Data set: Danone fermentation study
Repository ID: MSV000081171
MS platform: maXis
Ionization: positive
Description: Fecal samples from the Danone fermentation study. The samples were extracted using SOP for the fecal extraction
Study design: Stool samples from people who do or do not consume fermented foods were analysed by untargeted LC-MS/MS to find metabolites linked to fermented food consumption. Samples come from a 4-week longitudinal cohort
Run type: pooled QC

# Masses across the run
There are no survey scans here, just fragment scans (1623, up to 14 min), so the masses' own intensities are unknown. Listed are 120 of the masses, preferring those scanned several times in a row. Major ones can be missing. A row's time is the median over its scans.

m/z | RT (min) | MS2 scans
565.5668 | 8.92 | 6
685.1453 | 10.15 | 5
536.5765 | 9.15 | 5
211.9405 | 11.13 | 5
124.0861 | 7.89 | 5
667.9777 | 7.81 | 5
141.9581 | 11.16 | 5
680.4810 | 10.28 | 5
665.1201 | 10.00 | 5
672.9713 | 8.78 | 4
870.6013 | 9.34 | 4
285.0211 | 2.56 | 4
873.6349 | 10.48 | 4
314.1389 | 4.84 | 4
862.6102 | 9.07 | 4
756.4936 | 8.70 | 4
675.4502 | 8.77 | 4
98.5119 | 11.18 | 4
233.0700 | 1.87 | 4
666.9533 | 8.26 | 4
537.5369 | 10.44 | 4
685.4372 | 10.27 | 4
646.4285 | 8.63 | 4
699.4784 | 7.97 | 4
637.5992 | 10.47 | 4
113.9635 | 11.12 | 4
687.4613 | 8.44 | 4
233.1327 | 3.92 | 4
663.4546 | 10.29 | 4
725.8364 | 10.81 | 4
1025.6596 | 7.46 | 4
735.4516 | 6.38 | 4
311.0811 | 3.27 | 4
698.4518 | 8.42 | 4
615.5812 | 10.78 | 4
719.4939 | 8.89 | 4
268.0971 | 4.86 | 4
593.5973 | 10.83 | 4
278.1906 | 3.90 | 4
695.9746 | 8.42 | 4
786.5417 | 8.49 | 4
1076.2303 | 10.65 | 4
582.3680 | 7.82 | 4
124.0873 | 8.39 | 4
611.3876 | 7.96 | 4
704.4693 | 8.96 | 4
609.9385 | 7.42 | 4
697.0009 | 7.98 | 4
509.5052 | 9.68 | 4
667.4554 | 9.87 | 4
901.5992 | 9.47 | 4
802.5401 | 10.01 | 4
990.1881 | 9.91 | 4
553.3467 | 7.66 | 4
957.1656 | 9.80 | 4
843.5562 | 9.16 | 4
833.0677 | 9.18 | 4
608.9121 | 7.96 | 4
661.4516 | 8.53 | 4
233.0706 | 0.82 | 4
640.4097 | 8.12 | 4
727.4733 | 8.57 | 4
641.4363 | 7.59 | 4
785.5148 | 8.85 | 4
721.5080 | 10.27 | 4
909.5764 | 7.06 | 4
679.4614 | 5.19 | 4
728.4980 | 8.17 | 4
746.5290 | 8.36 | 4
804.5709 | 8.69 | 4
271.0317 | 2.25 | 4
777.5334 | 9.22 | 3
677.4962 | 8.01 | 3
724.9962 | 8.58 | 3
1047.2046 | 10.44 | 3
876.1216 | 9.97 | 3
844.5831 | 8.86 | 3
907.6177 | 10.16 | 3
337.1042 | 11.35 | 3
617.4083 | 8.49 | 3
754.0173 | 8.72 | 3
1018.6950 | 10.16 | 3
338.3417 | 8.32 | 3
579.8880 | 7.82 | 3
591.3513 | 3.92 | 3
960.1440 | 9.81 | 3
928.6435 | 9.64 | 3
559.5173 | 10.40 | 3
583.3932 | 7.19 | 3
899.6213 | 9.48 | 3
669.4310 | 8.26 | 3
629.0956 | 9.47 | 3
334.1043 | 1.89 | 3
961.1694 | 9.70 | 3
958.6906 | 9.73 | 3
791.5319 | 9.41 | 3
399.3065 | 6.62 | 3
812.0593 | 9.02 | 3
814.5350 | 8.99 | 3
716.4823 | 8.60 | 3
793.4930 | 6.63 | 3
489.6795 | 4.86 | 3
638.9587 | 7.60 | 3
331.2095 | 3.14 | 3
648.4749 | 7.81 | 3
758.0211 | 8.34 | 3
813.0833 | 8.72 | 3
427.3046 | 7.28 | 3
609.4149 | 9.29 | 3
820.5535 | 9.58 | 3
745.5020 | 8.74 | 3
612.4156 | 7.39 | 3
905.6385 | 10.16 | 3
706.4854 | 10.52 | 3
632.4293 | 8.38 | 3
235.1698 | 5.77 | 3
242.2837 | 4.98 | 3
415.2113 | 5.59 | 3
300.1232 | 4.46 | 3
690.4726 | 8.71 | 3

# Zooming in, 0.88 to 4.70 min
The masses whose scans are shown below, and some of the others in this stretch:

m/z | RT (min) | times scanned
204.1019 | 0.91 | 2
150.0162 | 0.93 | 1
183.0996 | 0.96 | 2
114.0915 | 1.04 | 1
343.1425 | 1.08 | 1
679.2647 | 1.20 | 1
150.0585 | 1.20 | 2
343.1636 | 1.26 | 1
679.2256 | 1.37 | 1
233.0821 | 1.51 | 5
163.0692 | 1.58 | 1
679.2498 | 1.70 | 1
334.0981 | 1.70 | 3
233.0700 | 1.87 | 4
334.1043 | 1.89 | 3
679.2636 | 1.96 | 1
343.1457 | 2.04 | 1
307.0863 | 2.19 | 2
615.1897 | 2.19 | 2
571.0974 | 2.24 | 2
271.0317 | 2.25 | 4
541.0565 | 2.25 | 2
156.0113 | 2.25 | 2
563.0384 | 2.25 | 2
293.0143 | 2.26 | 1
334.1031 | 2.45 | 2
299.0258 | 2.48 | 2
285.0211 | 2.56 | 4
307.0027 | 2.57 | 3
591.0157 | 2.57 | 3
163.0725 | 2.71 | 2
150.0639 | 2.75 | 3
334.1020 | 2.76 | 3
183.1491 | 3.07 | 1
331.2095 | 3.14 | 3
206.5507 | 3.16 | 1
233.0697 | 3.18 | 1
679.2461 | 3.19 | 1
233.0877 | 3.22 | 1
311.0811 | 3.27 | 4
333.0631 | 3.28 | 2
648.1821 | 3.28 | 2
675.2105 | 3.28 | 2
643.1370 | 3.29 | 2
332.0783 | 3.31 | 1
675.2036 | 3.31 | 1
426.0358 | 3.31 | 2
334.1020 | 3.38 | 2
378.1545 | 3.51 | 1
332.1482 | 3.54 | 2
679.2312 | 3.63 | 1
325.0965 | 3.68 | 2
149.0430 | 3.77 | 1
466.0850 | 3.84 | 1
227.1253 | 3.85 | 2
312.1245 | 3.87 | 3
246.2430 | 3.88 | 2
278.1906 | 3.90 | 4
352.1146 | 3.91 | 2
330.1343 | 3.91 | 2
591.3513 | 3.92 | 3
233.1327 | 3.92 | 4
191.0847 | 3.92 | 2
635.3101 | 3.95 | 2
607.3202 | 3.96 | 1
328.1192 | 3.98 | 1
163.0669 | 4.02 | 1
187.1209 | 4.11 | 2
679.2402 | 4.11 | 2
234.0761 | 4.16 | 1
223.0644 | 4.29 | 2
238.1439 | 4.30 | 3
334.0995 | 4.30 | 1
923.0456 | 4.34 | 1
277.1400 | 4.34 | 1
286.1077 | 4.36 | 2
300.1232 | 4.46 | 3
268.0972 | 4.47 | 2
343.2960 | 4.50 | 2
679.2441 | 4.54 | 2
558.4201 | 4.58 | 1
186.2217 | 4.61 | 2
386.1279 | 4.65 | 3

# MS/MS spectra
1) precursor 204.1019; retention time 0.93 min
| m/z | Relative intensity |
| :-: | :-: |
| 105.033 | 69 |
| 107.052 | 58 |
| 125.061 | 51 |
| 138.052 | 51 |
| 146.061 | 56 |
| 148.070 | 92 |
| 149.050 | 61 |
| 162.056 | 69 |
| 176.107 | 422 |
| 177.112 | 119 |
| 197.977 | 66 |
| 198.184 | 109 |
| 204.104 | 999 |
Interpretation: Precursor loses CO to 176.107. Formula candidates: C12H14NO2+, score 0.30.

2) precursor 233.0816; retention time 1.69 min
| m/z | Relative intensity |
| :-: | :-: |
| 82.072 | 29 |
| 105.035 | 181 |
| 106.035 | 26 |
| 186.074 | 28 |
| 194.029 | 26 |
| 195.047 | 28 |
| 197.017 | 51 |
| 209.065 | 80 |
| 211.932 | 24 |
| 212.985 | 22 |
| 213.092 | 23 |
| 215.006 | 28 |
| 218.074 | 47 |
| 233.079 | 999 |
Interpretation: Tentative composition C13H13O4+. A better scan would help confirm this.

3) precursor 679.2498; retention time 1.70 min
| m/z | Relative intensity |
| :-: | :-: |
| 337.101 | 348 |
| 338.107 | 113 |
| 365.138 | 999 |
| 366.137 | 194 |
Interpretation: Formula candidates: C35H39N2O12+, score 0.09.

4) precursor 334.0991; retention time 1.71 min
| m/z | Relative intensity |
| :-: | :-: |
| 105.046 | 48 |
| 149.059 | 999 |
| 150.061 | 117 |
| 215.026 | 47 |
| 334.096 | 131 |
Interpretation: Tentatively sumatriptan, CNS(=O)(=O)Cc1ccc2[nH]cc(CCN(C)C)c2c1 or a related isomer (C14H21N3O2S, [M+K]+). This ion alone may not settle the call. Confidence 0.52.
Peaks: 149.059 C9H9O2+ | 334.096 C14H21KN3O2S+ (precursor)

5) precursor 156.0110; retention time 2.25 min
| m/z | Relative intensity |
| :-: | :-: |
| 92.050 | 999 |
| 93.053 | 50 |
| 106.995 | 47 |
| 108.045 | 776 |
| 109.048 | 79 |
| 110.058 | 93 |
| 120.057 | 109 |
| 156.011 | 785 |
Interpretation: Likely Sulfanilic acid, Nc1ccc(S(=O)(=O)O)cc1 (C6H7NO3S, [M+H-H2O]+). Confidence 0.86.
Peaks: 92.050 C6H6N+ (*c1ccc(N)cc1) | 108.045 C6H6NO+ loss of OS | 156.011 C6H6NO2S+ (precursor)
Ranked candidates for C6H7NO3S [M+H-H2O]+: Sulfanilic acid, Nc1ccc(S(=O)(=O)O)cc1 (86%) | other (14%)

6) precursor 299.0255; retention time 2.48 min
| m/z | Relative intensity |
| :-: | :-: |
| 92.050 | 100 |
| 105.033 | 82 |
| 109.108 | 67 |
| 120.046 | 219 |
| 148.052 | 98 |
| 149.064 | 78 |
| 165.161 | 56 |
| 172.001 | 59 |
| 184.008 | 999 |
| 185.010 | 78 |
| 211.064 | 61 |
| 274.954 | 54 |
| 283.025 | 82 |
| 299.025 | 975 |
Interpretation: Tentative composition C10H11N4O3S2+. A better scan would help confirm this.

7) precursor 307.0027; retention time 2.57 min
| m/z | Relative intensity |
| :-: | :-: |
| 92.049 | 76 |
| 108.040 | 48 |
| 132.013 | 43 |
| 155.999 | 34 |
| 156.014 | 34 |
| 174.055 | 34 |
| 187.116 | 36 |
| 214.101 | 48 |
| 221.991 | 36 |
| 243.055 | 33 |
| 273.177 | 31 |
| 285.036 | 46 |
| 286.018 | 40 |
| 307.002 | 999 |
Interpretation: Tentatively Sulfaclozine, Nc1ccc(S(=O)(=O)Nc2cncc(Cl)n2)cc1 or a related isomer (C10H9ClN4O2S, [M+Na]+).

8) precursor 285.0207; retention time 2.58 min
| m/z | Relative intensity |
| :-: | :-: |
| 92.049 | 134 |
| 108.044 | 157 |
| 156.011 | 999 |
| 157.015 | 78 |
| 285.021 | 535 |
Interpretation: Elutes with scan 7, and the two masses fit one molecule, C10H9ClN4O2S, as [M+Na]+ there and [M+H]+ here. From this scan alone: Sulfachloropyridazine, C10H9ClN4O2S, [M+H]+, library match (level 2). SMILES Nc1ccc(S(=O)(=O)Nc2ccc(Cl)nn2)cc1 The spectrum does not separate it from Sulfaclozine (Nc1ccc(S(=O)(=O)Nc2cncc(Cl)n2)cc1). Compound class: Benzenoids / Benzene and substituted derivatives.
Peaks: 92.049 C6H6N+ | 108.044 C6H6NO+ | 156.011 C6H6NO2S+ | 285.021 C10H10ClN4O2S+ (precursor)

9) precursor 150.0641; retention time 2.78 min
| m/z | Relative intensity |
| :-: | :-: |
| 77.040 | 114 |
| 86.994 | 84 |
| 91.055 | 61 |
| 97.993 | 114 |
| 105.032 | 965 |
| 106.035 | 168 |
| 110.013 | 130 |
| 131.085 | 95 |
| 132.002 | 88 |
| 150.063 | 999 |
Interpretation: No confident match or formula.

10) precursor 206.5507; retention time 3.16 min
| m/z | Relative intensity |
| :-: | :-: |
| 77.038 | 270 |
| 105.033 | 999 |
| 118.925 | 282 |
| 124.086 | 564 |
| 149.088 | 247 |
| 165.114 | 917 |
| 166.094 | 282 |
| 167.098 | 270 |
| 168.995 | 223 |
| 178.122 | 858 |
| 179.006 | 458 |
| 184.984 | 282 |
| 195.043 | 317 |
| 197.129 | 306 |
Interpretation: Unassigned.

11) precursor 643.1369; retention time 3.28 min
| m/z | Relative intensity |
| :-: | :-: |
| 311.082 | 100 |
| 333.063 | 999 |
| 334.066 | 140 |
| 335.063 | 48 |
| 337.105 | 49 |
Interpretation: Tentative composition C24H28N8NaO8S2+. Confidence 0.79.

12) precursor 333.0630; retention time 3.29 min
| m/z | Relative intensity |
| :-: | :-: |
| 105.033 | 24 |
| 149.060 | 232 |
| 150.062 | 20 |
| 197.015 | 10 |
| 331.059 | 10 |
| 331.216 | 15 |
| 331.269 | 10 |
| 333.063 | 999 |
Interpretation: Likely Sulfadimethoxine, COc1cc(NS(=O)(=O)c2ccc(N)cc2)nc(OC)n1 (C12H14N4O4S, [M+Na]+). This ion alone may not settle the call. Confidence 0.73.
Peaks: 105.033 C7H5O+ | 149.060 C9H9O2+ | 197.015 C9H6N2NaS+ | 333.063 C12H14N4NaO4S+ (precursor)

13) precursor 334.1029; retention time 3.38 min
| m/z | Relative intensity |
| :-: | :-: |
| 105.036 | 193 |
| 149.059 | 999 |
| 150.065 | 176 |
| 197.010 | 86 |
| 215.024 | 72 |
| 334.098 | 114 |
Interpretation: Formula candidates: C15H16N3O6+, score 0.22.

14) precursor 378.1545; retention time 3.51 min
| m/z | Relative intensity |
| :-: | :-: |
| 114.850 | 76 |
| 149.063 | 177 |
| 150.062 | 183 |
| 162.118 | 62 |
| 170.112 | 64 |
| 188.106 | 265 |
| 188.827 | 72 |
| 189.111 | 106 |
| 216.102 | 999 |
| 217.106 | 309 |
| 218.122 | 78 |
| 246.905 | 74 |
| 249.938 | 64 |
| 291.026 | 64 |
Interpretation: Tentative composition C19H24NO7+. Confidence 0.83.
Peaks: 188.106 C12H14NO+ | 216.102 C13H14NO2+

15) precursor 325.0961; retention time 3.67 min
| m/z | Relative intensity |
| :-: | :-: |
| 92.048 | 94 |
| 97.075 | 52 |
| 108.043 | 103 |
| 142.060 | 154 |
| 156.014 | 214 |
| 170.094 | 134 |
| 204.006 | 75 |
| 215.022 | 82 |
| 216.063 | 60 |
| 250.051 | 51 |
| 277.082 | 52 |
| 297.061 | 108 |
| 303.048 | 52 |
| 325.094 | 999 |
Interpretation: Tentative composition C13H17N4O4S+.

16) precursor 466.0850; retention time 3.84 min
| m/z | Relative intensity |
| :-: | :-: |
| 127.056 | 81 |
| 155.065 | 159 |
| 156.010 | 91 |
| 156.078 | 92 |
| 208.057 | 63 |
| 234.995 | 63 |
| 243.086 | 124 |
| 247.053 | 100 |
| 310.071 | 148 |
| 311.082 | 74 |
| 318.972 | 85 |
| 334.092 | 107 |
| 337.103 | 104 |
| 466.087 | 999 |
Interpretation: Tentative composition C18H20N5O6S2+. Confidence 0.56.
Peaks: 155.065 C3H11N2O5+ | 156.010 C4H4N4OS+• | 466.087 C18H20N5O6S2+ (precursor)
Ranked candidates for C18H19N5O6S2 [M+H]+: COc1cc(NS(=O)(=O)c2ccc(NS(=O)(=O)c3ccc(N)cc3)cc2)nc(OC)n1 (22%) | COc1ncnc(NS(=O)(=O)c2ccc(NS(=O)(=O)c3ccc(N)cc3)cc2)c1OC (13%) | other (65%)

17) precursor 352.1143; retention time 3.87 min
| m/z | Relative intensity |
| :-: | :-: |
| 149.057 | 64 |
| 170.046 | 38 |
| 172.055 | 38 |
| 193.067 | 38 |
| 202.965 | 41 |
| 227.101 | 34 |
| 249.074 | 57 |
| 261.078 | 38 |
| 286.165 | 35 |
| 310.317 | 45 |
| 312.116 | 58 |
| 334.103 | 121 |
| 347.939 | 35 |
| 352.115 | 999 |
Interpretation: Precursor loses H2O to 334.103.

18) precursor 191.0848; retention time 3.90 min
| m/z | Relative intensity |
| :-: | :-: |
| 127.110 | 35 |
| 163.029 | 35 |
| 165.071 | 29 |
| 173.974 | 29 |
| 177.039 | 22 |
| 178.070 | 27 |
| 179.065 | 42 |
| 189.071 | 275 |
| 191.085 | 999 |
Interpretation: Composition C15H11+; not identified further. May be an in-source fragment.

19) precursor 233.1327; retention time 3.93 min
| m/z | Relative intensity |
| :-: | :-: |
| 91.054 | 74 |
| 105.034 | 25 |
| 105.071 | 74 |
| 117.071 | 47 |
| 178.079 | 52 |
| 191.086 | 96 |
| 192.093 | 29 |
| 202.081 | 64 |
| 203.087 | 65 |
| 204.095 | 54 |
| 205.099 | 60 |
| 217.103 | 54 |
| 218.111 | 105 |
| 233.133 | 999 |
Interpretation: Composition C18H17+; not identified further. A better scan would help confirm this.

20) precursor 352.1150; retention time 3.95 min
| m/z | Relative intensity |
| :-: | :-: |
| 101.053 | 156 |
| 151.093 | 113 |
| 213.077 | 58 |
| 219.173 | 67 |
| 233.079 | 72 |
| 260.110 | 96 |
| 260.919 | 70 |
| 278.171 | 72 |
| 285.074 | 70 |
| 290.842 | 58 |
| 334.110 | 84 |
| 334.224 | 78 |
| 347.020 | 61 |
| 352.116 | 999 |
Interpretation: Tentative composition C18H19NNaO5+. This ion alone may not settle the call.

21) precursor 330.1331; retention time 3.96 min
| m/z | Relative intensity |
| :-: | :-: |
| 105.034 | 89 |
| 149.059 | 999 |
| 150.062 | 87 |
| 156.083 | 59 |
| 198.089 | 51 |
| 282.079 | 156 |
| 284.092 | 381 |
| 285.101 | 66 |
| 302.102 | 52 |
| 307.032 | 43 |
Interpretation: Ion C18H20NO5+, likely [M+H]+ of C18H19NO5; structure open. Confidence 0.78.
Peaks: 105.034 C7H5O+ | 149.059 C9H9O2+ | 284.092 C16H14NO4+ loss of C2H6O | 302.102 C16H16NO5+ loss of C2H4

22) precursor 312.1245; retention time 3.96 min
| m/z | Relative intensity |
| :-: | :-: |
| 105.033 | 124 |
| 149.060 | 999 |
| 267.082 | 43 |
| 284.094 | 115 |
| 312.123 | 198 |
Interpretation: Tentative composition C18H18NO4+. This ion alone may not settle the call. Confidence 0.64.
Peaks: 105.033 C7H5O+ | 149.060 C9H9O2+ | 312.123 C18H18NO4+ (precursor)

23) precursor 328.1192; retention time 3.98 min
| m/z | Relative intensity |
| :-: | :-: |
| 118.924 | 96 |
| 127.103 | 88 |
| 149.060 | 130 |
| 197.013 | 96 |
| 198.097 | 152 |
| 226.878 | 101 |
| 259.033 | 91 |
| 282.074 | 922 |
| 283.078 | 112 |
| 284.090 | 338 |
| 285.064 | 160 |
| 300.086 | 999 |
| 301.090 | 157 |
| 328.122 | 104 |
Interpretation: Formula candidates: C18H18NO5+, score 0.30.

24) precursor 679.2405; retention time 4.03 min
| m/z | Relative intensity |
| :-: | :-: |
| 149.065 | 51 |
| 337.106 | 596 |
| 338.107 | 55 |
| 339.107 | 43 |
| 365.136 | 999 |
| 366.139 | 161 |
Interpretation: Tentative composition C35H35N8O5S+. A better scan would help confirm this. Confidence 0.51.
Ranked candidates for C35H34N8O5S [M+H]+: [C-]#[N+]C(=Cc1cc2c(s1)-c1ccc(N(C)CCOC(=O)NCc3ccc(COc4nc(N)nc5nc[nH]c45)cc3)cc1C2(C)C)C(=O)OC (9%) | COC(=O)C(C#N)=Cc1cc2c(s1)-c1ccc(N(C)CCOC(=O)NCc3ccc(COc4nc(N)nc5nc[nH]c45)cc3)cc1C2(C)C (4%) | other (87%)

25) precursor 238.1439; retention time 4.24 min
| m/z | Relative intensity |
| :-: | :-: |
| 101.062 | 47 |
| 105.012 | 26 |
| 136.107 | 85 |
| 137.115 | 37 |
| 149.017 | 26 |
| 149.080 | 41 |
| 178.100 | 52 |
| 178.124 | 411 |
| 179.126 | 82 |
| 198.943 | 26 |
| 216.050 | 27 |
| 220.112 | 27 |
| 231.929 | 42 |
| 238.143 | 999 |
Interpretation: Tentative composition C13H20NO3+. A better scan would help confirm this.

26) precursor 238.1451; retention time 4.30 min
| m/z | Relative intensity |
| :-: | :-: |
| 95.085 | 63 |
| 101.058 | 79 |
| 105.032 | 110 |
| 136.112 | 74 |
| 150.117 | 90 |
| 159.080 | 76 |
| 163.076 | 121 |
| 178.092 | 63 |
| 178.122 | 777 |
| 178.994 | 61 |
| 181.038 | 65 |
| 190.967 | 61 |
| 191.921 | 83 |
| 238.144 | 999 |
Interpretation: Tentative composition C13H20NO3+. A better scan would help confirm this. Confidence 0.79.
Peaks: 95.085 C7H11+ | 136.112 C9H14N+ | 159.080 C11H11O+ | 178.122 C11H16NO+ loss of C2H4O2 | 238.144 C13H20NO3+ (precursor)

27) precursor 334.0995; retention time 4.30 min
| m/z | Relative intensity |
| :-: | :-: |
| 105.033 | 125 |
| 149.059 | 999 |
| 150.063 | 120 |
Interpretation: Not annotated.

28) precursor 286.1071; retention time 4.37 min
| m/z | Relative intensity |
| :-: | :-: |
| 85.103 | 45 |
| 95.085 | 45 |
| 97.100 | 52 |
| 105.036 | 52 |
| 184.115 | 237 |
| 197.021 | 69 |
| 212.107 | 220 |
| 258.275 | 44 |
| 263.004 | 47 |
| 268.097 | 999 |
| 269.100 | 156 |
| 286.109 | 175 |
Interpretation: Precursor loses H2O to 268.097, C2H2O3 to 212.107. Formula candidates: C16H16NO4+, score 0.95. Top candidate: [M+H]+ of C16H15NO4. If C16H16NO4+: fragment formulas: 268.097 C16H14NO3+, 212.107 C14H14NO+, 95.085 C7H11+.

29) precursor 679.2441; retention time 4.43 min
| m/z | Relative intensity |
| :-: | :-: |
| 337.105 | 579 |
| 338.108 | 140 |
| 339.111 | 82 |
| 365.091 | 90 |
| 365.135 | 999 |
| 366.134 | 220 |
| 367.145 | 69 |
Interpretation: Tentative composition C35H35N8O5S+. A better scan would help confirm this. Confidence 0.72.
Ranked candidates for C35H34N8O5S [M+H]+: [C-]#[N+]C(=Cc1cc2c(s1)-c1ccc(N(C)CCOC(=O)NCc3ccc(COc4nc(N)nc5nc[nH]c45)cc3)cc1C2(C)C)C(=O)OC (19%) | COC(=O)C(C#N)=Cc1cc2c(s1)-c1ccc(N(C)CCOC(=O)NCc3ccc(COc4nc(N)nc5nc[nH]c45)cc3)cc1C2(C)C (10%) | other (71%)

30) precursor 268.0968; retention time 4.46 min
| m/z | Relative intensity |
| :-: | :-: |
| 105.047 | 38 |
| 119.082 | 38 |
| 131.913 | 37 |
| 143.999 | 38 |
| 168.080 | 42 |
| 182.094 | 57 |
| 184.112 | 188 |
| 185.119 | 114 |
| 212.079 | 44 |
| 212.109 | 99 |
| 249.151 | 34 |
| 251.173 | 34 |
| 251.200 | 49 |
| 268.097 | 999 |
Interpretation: Tentative composition C16H14NO3+.

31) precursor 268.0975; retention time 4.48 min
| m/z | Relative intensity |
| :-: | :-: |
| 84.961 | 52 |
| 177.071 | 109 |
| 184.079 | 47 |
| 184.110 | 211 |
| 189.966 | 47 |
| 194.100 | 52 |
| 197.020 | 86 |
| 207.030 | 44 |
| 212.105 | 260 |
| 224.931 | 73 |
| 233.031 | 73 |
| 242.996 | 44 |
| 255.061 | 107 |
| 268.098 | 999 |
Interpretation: Tentative composition C16H14NO3+. A better scan would help confirm this.

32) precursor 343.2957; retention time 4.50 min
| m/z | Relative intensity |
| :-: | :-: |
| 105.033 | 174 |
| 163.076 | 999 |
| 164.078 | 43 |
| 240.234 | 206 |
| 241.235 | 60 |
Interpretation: Tentative composition C19H39N2O3+. A better scan would help confirm this. Confidence 0.87.
Peaks: 105.033 C7H5O+ | 163.076 C10H11O2+

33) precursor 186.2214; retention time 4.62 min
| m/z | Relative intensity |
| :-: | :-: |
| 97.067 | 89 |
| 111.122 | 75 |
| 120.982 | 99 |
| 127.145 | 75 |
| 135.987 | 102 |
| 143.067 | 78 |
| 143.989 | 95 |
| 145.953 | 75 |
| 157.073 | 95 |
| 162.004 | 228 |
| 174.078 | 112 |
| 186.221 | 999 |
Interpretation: Tentative composition C12H28N+.

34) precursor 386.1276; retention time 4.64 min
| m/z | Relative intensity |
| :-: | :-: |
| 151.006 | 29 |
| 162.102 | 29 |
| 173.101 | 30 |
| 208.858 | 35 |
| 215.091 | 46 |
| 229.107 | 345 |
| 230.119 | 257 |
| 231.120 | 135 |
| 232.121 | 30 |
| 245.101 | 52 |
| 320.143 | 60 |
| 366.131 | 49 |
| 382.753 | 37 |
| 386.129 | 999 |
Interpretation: Ion C18H20N5O3S+, likely [M+H]+ of C18H19N5O3S; structure open. Confidence 0.78.
Peaks: 151.006 C5H3N4S+ | 162.102 C9H12N3+ | 215.091 C11H11N4O+ | 229.107 C12H13N4O+ | 231.120 C15H19S+ | 386.129 C18H20N5O3S+ (precursor)
Ranked candidates for C18H19N5O3S [M+H]+: COc1ccc(C)c(Nc2nccnc2NS(=O)(=O)c2cccc(N)c2)c1 (14%) | other (86%)

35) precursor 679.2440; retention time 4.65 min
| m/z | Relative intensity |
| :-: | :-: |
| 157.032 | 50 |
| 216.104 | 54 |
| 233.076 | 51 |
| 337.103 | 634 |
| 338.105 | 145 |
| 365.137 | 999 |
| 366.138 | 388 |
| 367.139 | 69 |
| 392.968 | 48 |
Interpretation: Tentative composition C35H35N8O5S+. A better scan would help confirm this. Confidence 0.65.
Peaks: 157.032 C7H9O2S+
Ranked candidates for C35H34N8O5S [M+H]+: [C-]#[N+]C(=Cc1cc2c(s1)-c1ccc(N(C)CCOC(=O)NCc3ccc(COc4nc(N)nc5nc[nH]c45)cc3)cc1C2(C)C)C(=O)OC (16%) | COC(=O)C(C#N)=Cc1cc2c(s1)-c1ccc(N(C)CCOC(=O)NCc3ccc(COc4nc(N)nc5nc[nH]c45)cc3)cc1C2(C)C (8%) | other (76%)

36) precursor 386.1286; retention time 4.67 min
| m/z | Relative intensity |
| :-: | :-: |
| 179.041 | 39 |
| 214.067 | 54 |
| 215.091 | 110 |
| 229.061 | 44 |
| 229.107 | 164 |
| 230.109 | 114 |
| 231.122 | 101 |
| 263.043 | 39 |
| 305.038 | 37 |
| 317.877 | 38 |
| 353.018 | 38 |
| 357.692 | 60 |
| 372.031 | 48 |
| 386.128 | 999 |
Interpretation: Composition C18H20N5O3S+; not identified further. A better scan would help confirm this.

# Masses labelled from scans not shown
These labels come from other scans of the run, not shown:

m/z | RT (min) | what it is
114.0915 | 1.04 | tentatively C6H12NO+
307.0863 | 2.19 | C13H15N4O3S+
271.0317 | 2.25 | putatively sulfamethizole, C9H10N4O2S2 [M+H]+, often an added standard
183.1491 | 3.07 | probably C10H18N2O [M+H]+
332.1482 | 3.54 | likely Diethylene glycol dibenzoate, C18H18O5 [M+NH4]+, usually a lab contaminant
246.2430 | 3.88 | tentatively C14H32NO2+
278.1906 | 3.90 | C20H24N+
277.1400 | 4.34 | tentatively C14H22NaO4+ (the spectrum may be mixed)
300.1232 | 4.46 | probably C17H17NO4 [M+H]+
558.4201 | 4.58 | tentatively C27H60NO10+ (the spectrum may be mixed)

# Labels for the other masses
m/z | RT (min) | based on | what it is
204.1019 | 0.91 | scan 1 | not assigned
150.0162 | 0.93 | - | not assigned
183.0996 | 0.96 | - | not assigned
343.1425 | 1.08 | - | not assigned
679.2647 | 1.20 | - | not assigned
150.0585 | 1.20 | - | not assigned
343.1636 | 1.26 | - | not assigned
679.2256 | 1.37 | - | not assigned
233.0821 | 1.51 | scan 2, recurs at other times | tentatively C13H13O4+ (perhaps background, or a peak's tail)
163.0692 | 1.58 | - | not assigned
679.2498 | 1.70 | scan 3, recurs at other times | not assigned (perhaps background, or a peak's tail)
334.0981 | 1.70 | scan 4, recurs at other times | tentatively sumatriptan or an isomer, C14H21N3O2S [M+K]+ (perhaps background, or a peak's tail)
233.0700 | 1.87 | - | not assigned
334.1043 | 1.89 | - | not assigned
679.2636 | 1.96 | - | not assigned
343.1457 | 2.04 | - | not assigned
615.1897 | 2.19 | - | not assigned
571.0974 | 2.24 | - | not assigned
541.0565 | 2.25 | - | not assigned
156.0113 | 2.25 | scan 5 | likely Sulfanilic acid, C6H7NO3S [M+H-H2O]+, usually a lab contaminant
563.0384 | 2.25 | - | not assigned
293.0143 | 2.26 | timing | probably [M+Na]+ of the molecule that gives 271.0317 (putatively sulfamethizole), often an added standard
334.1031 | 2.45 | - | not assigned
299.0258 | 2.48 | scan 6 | tentatively C10H11N4O3S2+
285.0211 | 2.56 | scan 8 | putatively Sulfachloropyridazine or an isomer, C10H9ClN4O2S [M+H]+, often an added standard
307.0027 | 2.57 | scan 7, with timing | tentatively Sulfaclozine or an isomer, C10H9ClN4O2S [M+Na]+, often an added standard, though it may just be [M+Na]+ of the molecule that gives 285.0211 (putatively Sulfachloropyridazine or an isomer), often an added standard
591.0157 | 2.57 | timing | probably [2M+Na]+ of the molecule that gives 285.0211 (putatively Sulfachloropyridazine or an isomer), often an added standard
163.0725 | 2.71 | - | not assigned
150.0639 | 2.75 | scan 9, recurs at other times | not assigned (perhaps background, or a peak's tail)
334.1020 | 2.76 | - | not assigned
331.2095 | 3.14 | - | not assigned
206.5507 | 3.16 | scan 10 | not assigned
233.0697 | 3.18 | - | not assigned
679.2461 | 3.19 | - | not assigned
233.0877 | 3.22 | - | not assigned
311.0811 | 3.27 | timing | probably [M+H]+ of the molecule that gives 333.0631 (likely Sulfadimethoxine), often an added standard
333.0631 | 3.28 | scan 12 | likely Sulfadimethoxine, C12H14N4O4S [M+Na]+, often an added standard
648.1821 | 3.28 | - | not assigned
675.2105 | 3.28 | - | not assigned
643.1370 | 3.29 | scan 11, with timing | probably [2M+Na]+ of the molecule that gives 333.0631 (likely Sulfadimethoxine), often an added standard
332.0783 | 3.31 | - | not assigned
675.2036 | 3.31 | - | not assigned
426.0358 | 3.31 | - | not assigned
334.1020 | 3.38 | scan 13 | not assigned
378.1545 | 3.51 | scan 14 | tentatively C19H24NO7+
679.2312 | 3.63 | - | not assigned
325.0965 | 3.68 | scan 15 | tentatively C13H17N4O4S+
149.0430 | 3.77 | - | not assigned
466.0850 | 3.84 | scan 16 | tentatively C18H20N5O6S2+
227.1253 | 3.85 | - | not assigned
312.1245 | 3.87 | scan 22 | tentatively C18H18NO4+
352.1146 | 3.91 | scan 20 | tentatively C18H19NNaO5+
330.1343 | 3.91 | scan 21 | probably C18H19NO5 [M+H]+
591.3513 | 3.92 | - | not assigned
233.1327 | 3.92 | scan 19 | probably C18H17+
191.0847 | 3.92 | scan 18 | probably C15H11+
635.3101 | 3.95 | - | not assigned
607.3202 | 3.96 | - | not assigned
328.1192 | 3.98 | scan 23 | not assigned
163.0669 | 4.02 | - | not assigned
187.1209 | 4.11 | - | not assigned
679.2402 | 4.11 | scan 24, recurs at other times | tentatively C35H35N8O5S+ (perhaps background, or a peak's tail)
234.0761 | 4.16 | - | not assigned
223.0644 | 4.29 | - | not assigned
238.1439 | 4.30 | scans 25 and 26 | tentatively C13H20NO3+
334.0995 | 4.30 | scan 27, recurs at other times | not assigned (perhaps background, or a peak's tail)
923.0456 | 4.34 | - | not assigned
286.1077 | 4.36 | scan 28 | not assigned
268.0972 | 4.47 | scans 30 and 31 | tentatively C16H14NO3+
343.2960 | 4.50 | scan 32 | tentatively C19H39N2O3+
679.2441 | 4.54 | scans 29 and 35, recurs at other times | tentatively C35H35N8O5S+ (perhaps background, or a peak's tail)
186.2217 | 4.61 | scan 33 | tentatively C12H28N+
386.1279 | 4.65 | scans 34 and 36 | probably C18H19N5O3S [M+H]+

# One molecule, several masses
- At 2.25 min, 2 masses probably come from one molecule, putatively sulfamethizole (C9H10N4O2S2), often an added standard: 271.0317 [M+H]+ and 293.0143 [M+Na]+.
- At 2.56 min, 2 masses probably come from one molecule, putatively Sulfachloropyridazine or an isomer (C10H9ClN4O2S), often an added standard: 285.0211 [M+H]+ and 591.0157 [2M+Na]+.
- At 3.28 min, 3 masses probably come from one molecule, likely Sulfadimethoxine (C12H14N4O4S), often an added standard: 333.0631 [M+Na]+, 311.0811 [M+H]+ and 643.1370 [2M+Na]+.